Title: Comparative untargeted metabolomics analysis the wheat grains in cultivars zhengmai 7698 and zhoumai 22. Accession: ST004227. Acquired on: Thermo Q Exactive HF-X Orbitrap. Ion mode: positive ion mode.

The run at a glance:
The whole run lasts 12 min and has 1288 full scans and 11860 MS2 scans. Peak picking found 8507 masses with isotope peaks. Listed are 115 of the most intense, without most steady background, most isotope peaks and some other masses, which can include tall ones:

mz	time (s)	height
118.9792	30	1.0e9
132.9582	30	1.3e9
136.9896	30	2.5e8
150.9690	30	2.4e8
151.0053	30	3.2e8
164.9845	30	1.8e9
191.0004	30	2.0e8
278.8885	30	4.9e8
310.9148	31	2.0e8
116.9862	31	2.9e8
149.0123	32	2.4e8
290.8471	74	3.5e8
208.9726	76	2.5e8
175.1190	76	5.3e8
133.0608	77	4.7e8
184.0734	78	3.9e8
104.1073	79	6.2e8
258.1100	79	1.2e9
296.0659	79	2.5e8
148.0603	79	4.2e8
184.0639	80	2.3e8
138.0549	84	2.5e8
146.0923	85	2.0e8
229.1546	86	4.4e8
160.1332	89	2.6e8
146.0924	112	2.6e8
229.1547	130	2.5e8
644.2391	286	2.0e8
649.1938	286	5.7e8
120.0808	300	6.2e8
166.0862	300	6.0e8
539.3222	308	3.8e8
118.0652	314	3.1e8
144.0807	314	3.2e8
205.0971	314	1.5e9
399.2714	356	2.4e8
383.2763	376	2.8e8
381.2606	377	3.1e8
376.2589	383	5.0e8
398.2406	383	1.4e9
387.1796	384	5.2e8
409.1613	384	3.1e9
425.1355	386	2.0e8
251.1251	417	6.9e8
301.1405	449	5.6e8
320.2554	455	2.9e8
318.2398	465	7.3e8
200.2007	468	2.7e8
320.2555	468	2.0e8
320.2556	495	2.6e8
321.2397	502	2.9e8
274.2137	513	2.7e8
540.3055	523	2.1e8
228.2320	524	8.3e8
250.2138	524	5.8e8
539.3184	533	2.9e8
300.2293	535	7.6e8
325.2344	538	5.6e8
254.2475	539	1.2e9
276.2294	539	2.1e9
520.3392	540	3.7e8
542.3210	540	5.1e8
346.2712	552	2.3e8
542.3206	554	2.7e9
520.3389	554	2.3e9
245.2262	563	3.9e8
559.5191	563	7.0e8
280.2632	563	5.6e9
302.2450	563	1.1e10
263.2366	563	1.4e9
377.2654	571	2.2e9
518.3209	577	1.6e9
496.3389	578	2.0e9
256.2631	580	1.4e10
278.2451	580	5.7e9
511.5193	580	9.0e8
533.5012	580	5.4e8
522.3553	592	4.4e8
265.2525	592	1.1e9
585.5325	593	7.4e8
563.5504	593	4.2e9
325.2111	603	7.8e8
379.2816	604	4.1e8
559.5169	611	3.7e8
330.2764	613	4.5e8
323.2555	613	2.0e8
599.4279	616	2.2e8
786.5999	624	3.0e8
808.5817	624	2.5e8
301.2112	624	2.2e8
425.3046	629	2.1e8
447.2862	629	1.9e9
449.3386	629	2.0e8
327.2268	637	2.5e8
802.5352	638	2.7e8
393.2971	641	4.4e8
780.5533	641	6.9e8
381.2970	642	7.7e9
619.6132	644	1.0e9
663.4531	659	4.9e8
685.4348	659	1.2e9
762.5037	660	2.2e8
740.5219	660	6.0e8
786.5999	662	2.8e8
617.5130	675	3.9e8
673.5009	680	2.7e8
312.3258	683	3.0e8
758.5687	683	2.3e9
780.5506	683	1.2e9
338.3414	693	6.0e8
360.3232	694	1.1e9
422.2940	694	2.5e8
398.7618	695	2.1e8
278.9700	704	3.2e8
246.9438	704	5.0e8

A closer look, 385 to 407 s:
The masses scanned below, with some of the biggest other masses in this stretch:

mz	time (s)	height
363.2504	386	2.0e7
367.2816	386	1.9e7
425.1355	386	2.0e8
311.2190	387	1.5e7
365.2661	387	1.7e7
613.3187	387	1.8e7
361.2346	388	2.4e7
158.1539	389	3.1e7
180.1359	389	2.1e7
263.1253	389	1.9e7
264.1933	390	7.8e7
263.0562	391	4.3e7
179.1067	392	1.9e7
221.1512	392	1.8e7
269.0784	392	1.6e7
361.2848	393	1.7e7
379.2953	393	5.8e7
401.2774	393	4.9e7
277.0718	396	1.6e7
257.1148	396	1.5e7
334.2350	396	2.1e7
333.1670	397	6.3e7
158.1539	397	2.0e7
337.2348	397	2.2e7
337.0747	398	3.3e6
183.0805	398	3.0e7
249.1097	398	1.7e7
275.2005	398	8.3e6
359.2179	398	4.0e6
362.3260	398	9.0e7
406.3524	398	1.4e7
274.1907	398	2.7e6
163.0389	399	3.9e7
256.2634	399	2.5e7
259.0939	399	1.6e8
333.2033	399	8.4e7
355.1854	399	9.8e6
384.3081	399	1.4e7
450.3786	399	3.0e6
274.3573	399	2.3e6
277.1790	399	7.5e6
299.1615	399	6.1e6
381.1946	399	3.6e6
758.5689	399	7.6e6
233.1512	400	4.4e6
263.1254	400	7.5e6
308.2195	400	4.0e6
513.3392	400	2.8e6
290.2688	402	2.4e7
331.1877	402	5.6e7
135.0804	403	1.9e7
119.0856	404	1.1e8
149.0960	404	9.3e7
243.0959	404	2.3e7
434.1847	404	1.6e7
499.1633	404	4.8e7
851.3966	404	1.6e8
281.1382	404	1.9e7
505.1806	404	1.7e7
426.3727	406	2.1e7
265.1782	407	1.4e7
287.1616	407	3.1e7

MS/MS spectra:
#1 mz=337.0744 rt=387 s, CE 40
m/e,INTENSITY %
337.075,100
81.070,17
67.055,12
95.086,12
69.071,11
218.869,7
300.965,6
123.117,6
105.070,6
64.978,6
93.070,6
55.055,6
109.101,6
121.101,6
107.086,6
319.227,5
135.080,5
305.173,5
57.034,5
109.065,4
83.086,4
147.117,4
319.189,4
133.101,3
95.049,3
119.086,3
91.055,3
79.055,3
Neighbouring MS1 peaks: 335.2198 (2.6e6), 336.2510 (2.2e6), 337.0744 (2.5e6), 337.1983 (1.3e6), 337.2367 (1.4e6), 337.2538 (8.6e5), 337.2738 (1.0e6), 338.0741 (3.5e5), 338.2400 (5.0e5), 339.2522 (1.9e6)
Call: Fragments with one fitting formula: 147.117 C11H15+, 133.101 C10H13+, 123.117 C9H15+, 121.101 C9H13+, 119.086 C9H11+, 109.101 C8H13+, 107.086 C8H11+, 105.070 C8H9+, 95.086 C7H11+, 95.049 C6H7O+, 93.070 C7H9+, 91.055 C7H7+, 83.086 C6H11+, 81.070 C6H9+, 79.055 C6H7+, 69.071 C5H9+, 67.055 C5H7+, 57.034 C3H5O+, 55.055 C4H7+. Often a marker: 91.055 (benzyl or tropylium); isomers are possible. Ranked ion formulas (unconfirmed): C10H18NaO11+ 0.35; C16H17O6S+ 0.35. The spectrum may be mixed.

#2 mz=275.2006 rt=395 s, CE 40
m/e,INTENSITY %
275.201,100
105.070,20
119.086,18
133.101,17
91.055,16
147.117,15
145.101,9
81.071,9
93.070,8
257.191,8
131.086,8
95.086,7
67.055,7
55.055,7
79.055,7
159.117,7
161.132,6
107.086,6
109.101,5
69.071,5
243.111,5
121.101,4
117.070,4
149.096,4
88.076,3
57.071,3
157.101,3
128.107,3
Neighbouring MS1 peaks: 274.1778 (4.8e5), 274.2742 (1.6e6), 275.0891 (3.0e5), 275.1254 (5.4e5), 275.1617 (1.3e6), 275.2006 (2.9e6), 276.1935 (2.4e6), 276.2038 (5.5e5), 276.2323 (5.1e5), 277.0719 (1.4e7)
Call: Ion formula C18H27O2+; adduct and structure open. Class: Fatty Acyls.
Assigned peaks: 275.201: C18H27O2+ (precursor) | 257.191: C18H25O+ loss of H2O | 161.132: C12H17+ loss of C6H10O2 | 159.117: C12H15+ loss of C6H12O2 | 157.101: C12H13+ loss of C6H14O2 | 149.096: C10H13O+ loss of C8H14O | 147.117: C11H15+ loss of C7H12O2 | 145.101: C11H13+ loss of C7H14O2 | 133.101: C10H13+ loss of C8H14O2 | 131.086: C10H11+ loss of C8H16O2 | 121.101: C9H13+ loss of C9H14O2 | 119.086: C9H11+ loss of C9H16O2 | 117.070: C9H9+ loss of C9H18O2 | 109.101: C8H13+ loss of C10H14O2 | 107.086: C8H11+ loss of C10H16O2 | 105.070: C8H9+ loss of C10H18O2 | 95.086: C7H11+ loss of C11H16O2 | 93.070: C7H9+ loss of C11H18O2 | 91.055: C7H7+ loss of C11H20O2 | 81.071: C6H9+ loss of C12H18O2 | 79.055: C6H7+ loss of C12H20O2 | 69.071: C5H9+ | 67.055: C5H7+ | 57.071: C4H9+ | 55.055: C4H7+

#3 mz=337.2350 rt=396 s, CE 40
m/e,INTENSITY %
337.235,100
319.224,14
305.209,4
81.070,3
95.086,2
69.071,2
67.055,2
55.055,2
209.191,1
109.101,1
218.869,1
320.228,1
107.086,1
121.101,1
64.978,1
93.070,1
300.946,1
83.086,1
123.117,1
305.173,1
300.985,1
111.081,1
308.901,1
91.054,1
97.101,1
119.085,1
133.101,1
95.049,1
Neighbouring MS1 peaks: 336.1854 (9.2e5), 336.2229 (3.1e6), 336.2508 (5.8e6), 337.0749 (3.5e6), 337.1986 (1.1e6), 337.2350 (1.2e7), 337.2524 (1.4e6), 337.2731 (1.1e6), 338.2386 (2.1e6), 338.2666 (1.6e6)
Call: Likely formula C18H34O4 ([M+Na]+, ion C18H34NaO4+).
Assigned peaks: 337.235: C18H34NaO4+ (precursor) | 319.224: C18H32NaO3+ loss of H2O | 305.209: C17H30NaO3+ loss of CH4O | 209.191: C14H25O+ loss of C4H9NaO3 | 133.101: C10H13+ | 123.117: C9H15+ | 121.101: C9H13+ | 119.085: C9H11+ | 111.081: C7H11O+ | 109.101: C8H13+ | 107.086: C8H11+ | 97.101: C7H13+ | 95.086: C7H11+ | 95.049: C6H7O+ | 93.070: C7H9+ | 91.054: C7H7+ | 83.086: C6H11+ | 81.070: C6H9+ | 69.071: C5H9+ | 67.055: C5H7+ | 55.055: C4H7+

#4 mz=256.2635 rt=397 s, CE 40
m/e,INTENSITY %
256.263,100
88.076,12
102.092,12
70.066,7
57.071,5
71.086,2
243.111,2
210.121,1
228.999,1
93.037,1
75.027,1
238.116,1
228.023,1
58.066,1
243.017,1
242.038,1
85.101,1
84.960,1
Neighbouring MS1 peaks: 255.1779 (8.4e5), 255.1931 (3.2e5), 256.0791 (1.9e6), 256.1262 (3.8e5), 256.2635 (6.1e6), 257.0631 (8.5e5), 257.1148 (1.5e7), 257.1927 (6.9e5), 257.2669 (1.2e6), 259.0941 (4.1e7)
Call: Tentatively 4-Dodecylmorpholine, CCCCCCCCCCCCN1CCOCC1 or a related isomer (C16H33NO, [M+H]+).
Assigned peaks: 256.263: C16H34NO+ (precursor) | 102.092: C5H12NO+ loss of C11H22 | 88.076: C4H10NO+ loss of C12H24 | 85.101: C6H13+ loss of C10H21NO | 71.086: C5H11+ loss of C11H23NO | 70.066: C4H8N+ loss of C12H26O | 58.066: C3H8N+ loss of C13H26O | 57.071: C4H9+ loss of C12H25NO

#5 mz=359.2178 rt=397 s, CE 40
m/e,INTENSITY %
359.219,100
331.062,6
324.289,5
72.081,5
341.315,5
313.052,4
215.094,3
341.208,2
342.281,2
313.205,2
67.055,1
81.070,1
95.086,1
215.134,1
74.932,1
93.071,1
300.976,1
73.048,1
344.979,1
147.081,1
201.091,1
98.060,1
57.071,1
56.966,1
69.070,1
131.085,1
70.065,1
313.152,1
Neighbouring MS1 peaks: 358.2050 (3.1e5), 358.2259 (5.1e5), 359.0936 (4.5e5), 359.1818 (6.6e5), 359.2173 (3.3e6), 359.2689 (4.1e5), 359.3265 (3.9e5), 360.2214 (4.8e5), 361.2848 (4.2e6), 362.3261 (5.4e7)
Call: Elutes with scan 3, and together they fit one molecule, C18H34O4, as [M+Na]+ there and [M+2Na-H]+ here. From this scan alone: Precursor loses H2O to 341.208. Fragments with one fitting formula: 131.085 C10H11+, 98.060 C5H8NO+, 95.086 C7H11+, 93.071 C7H9+, 81.070 C6H9+, 72.081 C4H10N+, 70.065 C4H8N+, 69.070 C5H9+, 67.055 C5H7+, 57.071 C4H9+.

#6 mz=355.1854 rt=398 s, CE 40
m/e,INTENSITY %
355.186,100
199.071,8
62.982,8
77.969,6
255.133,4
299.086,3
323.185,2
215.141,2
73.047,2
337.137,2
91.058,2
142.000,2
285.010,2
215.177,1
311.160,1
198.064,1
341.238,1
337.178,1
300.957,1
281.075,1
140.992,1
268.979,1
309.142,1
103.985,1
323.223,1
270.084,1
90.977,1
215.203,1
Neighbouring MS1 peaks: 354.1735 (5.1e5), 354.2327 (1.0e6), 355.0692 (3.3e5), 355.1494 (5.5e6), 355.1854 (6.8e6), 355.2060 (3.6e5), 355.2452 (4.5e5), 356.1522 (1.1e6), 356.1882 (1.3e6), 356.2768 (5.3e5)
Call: Probably not a sample metabolite as such: calcium adduct ion, CaC17H33NO2S+. This scan alone may not settle the call.

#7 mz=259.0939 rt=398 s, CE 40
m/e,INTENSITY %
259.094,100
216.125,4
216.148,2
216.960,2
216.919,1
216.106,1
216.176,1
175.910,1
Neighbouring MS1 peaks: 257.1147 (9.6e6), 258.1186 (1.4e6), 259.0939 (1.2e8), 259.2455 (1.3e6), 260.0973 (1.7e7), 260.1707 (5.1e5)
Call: Ion formula C13H16NaO4+; adduct and structure open. Another ion of the same compound would help confirm this.

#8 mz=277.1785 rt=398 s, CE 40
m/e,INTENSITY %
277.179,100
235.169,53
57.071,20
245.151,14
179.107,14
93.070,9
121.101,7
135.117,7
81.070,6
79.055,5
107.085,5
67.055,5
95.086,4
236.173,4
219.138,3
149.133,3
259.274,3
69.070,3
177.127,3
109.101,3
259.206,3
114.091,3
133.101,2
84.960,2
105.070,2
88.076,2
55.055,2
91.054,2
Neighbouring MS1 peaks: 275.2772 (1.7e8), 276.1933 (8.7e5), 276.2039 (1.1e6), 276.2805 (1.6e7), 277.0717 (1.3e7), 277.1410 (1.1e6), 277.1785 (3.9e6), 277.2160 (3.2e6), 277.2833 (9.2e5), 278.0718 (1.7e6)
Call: Ion formula C17H25O3+; adduct and structure open.
Assigned peaks: 277.179: C17H25O3+ (precursor) | 235.169: C15H23O2+ loss of C2H2O | 219.138: C14H19O2+ loss of C3H6O | 179.107: C11H15O2+ loss of C6H10O | 177.127: C12H17O+ loss of C5H8O2 | 149.133: C11H17+ loss of C6H8O3 | 135.117: C10H15+ loss of C7H10O3 | 133.101: C10H13+ loss of C7H12O3 | 121.101: C9H13+ loss of C8H12O3 | 109.101: C8H13+ loss of C9H12O3 | 107.085: C8H11+ loss of C9H14O3 | 105.070: C8H9+ loss of C9H16O3 | 95.086: C7H11+ loss of C10H14O3 | 93.070: C7H9+ loss of C10H16O3 | 81.070: C6H9+ loss of C11H16O3 | 79.055: C6H7+ loss of C11H18O3 | 69.070: C5H9+ | 67.055: C5H7+ | 57.071: C4H9+

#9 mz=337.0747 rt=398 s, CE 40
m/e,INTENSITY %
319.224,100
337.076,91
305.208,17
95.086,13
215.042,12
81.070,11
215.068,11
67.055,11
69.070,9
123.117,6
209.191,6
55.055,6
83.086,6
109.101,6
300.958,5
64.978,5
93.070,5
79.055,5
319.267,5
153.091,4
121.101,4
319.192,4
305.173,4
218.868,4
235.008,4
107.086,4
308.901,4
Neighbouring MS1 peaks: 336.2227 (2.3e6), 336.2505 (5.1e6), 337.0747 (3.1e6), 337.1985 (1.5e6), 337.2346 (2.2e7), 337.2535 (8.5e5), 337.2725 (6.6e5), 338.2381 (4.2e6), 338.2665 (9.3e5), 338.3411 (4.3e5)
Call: Fragments with one fitting formula: 123.117 C9H15+, 109.101 C8H13+, 95.086 C7H11+, 93.070 C7H9+, 83.086 C6H11+, 81.070 C6H9+, 69.070 C5H9+, 67.055 C5H7+, 55.055 C4H7+. The spectrum may be mixed.

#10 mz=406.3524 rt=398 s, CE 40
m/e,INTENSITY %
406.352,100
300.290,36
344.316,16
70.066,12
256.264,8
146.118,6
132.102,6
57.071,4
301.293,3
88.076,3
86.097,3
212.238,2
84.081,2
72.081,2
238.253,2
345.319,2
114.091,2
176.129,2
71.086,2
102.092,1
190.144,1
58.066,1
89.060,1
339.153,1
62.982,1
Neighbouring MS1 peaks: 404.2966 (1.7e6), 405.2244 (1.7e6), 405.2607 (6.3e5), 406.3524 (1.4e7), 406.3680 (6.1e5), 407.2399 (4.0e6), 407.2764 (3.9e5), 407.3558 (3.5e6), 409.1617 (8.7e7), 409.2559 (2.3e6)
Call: Tentatively CCCCCCCCCCCCN(CCOCCO)CCOCCOCCO or a related isomer (C22H47NO5, [M+H]+).
Assigned peaks: 406.352: C22H48NO5+ (precursor) | 344.316: C20H42NO3+ loss of C2H6O2 | 300.290: C18H38NO2+ loss of C4H10O3 | 256.264: C16H34NO+ loss of C6H14O4 | 212.238: C14H30N+ loss of C8H18O5 | 176.129: C8H18NO3+ | 146.118: C7H16NO2+ | 132.102: C6H14NO2+ | 114.091: C6H12NO+ | 88.076: C4H10NO+ | 86.097: C5H12N+ | 84.081: C5H10N+ | 72.081: C4H10N+ | 71.086: C5H11+ | 70.066: C4H8N+ | 57.071: C4H9+

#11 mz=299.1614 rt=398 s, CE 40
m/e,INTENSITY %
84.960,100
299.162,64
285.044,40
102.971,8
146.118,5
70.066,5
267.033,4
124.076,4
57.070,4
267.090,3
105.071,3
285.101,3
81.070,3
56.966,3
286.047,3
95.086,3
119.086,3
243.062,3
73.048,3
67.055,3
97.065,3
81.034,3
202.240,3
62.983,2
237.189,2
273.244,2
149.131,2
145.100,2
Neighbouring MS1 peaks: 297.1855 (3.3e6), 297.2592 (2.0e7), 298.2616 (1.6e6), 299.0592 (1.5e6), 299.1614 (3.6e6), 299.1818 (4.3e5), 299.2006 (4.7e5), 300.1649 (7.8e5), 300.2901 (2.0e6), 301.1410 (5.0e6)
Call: Ion formula C17H24NaO3+; adduct and structure open. Another ion of the same compound would help confirm this. Some main peaks are unassigned, so the spectrum may be mixed.

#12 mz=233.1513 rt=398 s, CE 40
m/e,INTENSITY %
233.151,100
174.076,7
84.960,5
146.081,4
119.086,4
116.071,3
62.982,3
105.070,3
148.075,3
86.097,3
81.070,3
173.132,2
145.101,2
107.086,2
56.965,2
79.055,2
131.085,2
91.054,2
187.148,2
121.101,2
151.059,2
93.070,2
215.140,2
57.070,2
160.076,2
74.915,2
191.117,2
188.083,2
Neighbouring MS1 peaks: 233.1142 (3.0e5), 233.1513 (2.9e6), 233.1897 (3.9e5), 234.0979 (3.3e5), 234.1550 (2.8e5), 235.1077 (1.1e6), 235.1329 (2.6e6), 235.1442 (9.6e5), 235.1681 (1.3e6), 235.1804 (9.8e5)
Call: Precursor loses H2O to 215.140. Fragments with one fitting formula: 146.081 C6H12NO3+, 145.101 C11H13+, 121.101 C9H13+, 116.071 C5H10NO2+, 107.086 C8H11+, 93.070 C7H9+, 86.097 C5H12N+, 81.070 C6H9+, 79.055 C6H7+, 57.070 C4H9+. Often a marker: 86.097 (leucine or isoleucine immonium); isomers are possible.

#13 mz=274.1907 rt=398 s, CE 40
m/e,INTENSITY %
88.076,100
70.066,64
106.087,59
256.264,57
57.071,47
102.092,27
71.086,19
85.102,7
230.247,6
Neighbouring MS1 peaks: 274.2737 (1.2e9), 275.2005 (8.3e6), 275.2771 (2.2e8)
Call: Fragments with one fitting formula: 102.092 C5H12NO+, 88.076 C4H10NO+, 85.102 C6H13+, 71.086 C5H11+, 70.066 C4H8N+, 57.071 C4H9+. Often a marker: 70.066 (proline immonium); isomers are possible. The spectrum may be mixed.

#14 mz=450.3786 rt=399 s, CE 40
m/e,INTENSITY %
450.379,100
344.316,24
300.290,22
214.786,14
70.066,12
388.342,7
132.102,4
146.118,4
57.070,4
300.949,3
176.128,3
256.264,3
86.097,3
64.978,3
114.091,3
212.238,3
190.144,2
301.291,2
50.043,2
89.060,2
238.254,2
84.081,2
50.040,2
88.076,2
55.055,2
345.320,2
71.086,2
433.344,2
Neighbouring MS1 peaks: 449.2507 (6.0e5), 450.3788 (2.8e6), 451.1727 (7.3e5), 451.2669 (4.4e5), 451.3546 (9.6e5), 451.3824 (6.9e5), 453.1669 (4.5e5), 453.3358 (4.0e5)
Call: Tentatively CCCCCCCCCCCCN(CCOCCOCCO)CCOCCOCCO or a related isomer (C24H51NO6, [M+H]+).
Assigned peaks: 450.379: C24H52NO6+ (precursor) | 388.342: C22H46NO4+ loss of C2H6O2 | 344.316: C20H42NO3+ loss of C4H10O3 | 300.290: C18H38NO2+ loss of C6H14O4 | 256.264: C16H34NO+ loss of C8H18O5 | 238.254: C16H32N+ | 212.238: C14H30N+ | 190.144: C9H20NO3+ | 176.128: C8H18NO3+ | 146.118: C7H16NO2+ | 132.102: C6H14NO2+ | 114.091: C6H12NO+ | 88.076: C4H10NO+ | 86.097: C5H12N+ | 84.081: C5H10N+ | 71.086: C5H11+ | 70.066: C4H8N+ | 57.070: C4H9+ | 55.055: C4H7+
Possible structures for C24H51NO6 [M+H]+ (probability): 0.40 CCCCCCCCCCCCN(CCOCCOCCO)CCOCCOCCO | 0.04 CCCCCCCCCCCCN(CCOCCO)CCOCCOCCOCCO (in silico) | 0.56 none of these

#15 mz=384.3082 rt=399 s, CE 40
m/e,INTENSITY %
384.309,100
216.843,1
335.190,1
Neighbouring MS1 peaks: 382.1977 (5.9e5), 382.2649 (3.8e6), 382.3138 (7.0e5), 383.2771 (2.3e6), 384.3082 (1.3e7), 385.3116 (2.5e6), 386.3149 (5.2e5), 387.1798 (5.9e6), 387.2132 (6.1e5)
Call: Ion formula C20H43NNaO4+; adduct and structure open. Another ion of the same compound would help confirm this.

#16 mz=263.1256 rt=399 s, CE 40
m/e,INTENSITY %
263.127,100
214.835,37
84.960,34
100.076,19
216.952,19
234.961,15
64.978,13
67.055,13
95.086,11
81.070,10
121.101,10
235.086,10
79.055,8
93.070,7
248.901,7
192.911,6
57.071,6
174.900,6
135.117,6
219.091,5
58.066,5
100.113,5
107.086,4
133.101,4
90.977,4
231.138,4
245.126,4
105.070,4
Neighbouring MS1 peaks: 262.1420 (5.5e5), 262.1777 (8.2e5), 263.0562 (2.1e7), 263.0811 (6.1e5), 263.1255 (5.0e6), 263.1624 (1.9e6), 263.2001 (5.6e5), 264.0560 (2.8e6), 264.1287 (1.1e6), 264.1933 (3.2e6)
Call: Fragments with one fitting formula: 135.117 C10H15+, 133.101 C10H13+, 121.101 C9H13+, 107.086 C8H11+, 105.070 C8H9+, 100.113 C6H14N+, 100.076 C5H10NO+, 95.086 C7H11+, 93.070 C7H9+, 81.070 C6H9+, 79.055 C6H7+, 67.055 C5H7+, 58.066 C3H8N+, 57.071 C4H9+. The spectrum may be mixed.

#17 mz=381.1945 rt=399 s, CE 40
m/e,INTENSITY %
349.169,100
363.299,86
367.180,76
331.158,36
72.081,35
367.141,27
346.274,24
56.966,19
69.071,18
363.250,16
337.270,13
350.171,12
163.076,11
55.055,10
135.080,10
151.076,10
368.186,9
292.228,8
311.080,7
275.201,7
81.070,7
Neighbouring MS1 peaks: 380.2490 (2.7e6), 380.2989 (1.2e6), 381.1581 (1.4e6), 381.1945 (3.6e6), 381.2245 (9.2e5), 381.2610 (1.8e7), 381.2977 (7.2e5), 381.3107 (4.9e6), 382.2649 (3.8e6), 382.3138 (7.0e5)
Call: Precursor loses CH4O to 349.169. Fragments with one fitting formula: 81.070 C6H9+, 72.081 C4H10N+, 69.071 C5H9+, 55.055 C4H7+. The spectrum may be mixed.

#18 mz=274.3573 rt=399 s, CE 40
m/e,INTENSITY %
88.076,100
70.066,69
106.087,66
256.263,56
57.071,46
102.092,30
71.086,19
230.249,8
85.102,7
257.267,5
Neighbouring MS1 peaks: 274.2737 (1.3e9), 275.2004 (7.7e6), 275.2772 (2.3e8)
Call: Fragments with one fitting formula: 71.086 C5H11+, 70.066 C4H8N+, 57.071 C4H9+. Often a marker: 70.066 (proline immonium); isomers are possible. The spectrum may be mixed.

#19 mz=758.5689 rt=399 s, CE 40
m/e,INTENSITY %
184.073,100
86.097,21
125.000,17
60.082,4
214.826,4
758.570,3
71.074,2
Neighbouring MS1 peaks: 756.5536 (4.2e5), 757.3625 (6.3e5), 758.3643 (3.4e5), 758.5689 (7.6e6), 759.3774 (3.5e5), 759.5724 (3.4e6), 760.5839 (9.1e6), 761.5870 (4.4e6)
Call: [M+H]+ of PC 34:2, C42H80NO8P (rule-based lipid annotation).
Assigned peaks: 758.570: C42H81NO8P+ (precursor) | 184.073: C5H15NO4P+ | 125.000: C2H6O4P+ | 86.097: C5H12N+

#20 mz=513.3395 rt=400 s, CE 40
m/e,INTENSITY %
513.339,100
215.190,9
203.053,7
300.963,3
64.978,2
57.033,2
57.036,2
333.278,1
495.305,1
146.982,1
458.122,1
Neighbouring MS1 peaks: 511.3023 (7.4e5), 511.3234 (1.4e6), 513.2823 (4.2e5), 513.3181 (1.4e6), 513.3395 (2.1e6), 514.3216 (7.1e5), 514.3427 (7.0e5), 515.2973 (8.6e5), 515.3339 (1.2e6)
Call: Likely formula C26H50O8 ([M+Na]+, ion C26H50NaO8+).

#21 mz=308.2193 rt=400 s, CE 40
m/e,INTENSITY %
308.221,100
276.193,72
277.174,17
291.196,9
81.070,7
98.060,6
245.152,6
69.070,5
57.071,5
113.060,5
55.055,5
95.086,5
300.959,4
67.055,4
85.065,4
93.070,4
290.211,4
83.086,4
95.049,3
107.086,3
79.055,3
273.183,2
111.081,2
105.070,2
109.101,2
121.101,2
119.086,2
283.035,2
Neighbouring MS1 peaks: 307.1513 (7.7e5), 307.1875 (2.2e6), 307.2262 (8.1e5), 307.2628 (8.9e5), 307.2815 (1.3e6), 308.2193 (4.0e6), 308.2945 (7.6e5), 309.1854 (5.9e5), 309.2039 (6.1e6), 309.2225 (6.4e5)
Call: Ion formula probably C16H31NNaO3+. Another ion of the same compound would help confirm this.
Assigned peaks: 308.221: C16H31NNaO3+ (precursor) | 290.211: C16H29NNaO2+ loss of H2O | 276.193: C15H27NNaO2+ loss of CH4O | 113.060: C6H9O2+ loss of C10H22NNaO | 98.060: C5H8NO+ | 95.086: C7H11+ | 95.049: C6H7O+ | 93.070: C7H9+ | 85.065: C5H9O+ | 83.086: C6H11+ | 81.070: C6H9+ | 69.070: C5H9+ | 67.055: C5H7+ | 57.071: C4H9+ | 55.055: C4H7+

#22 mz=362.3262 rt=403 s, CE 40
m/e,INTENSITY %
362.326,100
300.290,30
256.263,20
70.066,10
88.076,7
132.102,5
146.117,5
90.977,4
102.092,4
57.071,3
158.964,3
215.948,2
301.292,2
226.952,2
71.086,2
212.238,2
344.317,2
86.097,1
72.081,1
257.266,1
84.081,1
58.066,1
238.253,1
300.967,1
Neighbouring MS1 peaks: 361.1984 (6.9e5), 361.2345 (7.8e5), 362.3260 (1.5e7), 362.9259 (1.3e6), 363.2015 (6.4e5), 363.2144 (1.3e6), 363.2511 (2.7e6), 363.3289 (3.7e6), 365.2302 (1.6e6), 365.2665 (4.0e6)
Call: Ion formula C20H44NO4+; adduct and structure open.
Assigned peaks: 362.326: C20H44NO4+ (precursor) | 344.317: C20H42NO3+ loss of H2O | 300.290: C18H38NO2+ loss of C2H6O2 | 256.263: C16H34NO+ loss of C4H10O3 | 212.238: C14H30N+ loss of C6H14O4 | 146.117: C7H16NO2+ | 132.102: C6H14NO2+ | 102.092: C5H12NO+ | 88.076: C4H10NO+ | 86.097: C5H12N+ | 72.081: C4H10N+ | 71.086: C5H11+ | 70.066: C4H8N+ | 57.071: C4H9+

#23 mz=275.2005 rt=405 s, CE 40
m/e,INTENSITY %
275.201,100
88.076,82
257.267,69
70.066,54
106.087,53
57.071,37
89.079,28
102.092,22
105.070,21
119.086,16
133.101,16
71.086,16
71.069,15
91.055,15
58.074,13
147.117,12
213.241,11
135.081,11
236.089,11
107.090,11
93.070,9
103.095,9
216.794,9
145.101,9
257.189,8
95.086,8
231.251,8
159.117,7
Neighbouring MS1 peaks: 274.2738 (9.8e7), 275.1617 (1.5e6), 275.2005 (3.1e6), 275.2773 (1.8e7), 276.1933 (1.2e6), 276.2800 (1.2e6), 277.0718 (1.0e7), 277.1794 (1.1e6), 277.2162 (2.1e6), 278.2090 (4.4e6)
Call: Fragments with one fitting formula: 159.117 C12H15+, 147.117 C11H15+, 145.101 C11H13+, 133.101 C10H13+, 119.086 C9H11+, 105.070 C8H9+, 95.086 C7H11+, 93.070 C7H9+, 91.055 C7H7+, 71.086 C5H11+, 70.066 C4H8N+, 57.071 C4H9+. Often a marker: 91.055 (benzyl or tropylium), 70.066 (proline immonium); isomers are possible. The spectrum may be mixed.

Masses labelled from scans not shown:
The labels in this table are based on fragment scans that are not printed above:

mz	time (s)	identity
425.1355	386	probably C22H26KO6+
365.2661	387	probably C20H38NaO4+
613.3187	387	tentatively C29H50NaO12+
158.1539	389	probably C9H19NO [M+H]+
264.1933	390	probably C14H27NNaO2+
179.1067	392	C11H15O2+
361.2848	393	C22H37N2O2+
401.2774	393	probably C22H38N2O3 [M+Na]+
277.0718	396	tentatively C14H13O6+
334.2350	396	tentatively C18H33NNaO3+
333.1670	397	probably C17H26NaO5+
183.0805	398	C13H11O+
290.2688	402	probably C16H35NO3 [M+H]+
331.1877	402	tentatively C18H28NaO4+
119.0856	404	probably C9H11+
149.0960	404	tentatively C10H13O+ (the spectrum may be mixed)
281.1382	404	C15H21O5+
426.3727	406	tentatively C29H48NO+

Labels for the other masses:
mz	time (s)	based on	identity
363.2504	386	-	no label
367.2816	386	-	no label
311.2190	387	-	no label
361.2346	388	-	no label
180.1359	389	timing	probably [M+Na]+ of the molecule that gives 158.1539 (C9H19NO)
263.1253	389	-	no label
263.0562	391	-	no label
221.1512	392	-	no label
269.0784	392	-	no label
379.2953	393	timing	probably [M+H]+ of the molecule that gives 401.2774 (C22H38N2O3)
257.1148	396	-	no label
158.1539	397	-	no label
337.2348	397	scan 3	probably C18H34O4 [M+Na]+
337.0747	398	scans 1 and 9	no label
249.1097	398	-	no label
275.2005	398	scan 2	C18H27O2+
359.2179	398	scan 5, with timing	probably [M+2Na-H]+ of the molecule that gives 337.2348 (C18H34O4)
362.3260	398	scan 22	C20H44NO4+
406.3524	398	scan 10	tentatively CCCCCCCCCCCCN(CCOCCO)CCOCCOCCO or an isomer, C22H47NO5 [M+H]+, usually a lab contaminant
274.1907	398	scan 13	no label
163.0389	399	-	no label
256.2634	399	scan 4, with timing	tentatively 4-Dodecylmorpholine or an isomer, C16H33NO [M+H]+, usually a lab contaminant, though it may just be an in-source fragment of the molecule that gives 406.3524 (tentatively CCCCCCCCCCCCN(CCOCCO)CCOCCOCCO or an isomer), usually a lab contaminant
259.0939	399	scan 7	probably C13H16NaO4+
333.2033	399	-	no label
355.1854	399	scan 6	probably a calcium adduct ion
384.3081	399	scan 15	probably C20H43NNaO4+
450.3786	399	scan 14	tentatively CCCCCCCCCCCCN(CCOCCOCCO)CCOCCOCCO or an isomer, C24H51NO6 [M+H]+, usually a lab contaminant
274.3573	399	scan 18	no label
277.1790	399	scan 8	C17H25O3+
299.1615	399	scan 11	probably C17H24NaO3+ (the spectrum may be mixed)
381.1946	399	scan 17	no label
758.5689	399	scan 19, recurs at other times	PC 34:2, C42H80NO8P [M+H]+ (perhaps background, or a peak's tail)
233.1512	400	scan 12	no label
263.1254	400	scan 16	no label
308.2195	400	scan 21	tentatively C16H31NNaO3+
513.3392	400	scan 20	probably C26H50O8 [M+Na]+
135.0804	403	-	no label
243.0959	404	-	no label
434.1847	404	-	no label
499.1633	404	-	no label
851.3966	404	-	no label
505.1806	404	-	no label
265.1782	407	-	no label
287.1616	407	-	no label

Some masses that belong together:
- At 389 s, 2 masses probably come from one molecule, C9H19NO: 158.1539 [M+H]+ and 180.1359 [M+Na]+.
- At 393 s, 2 masses probably come from one molecule, C22H38N2O3: 401.2774 [M+Na]+ and 379.2953 [M+H]+.
- At 397 s, 2 masses probably come from one molecule, C18H34O4: 337.2348 [M+Na]+ and 359.2179 [M+2Na-H]+.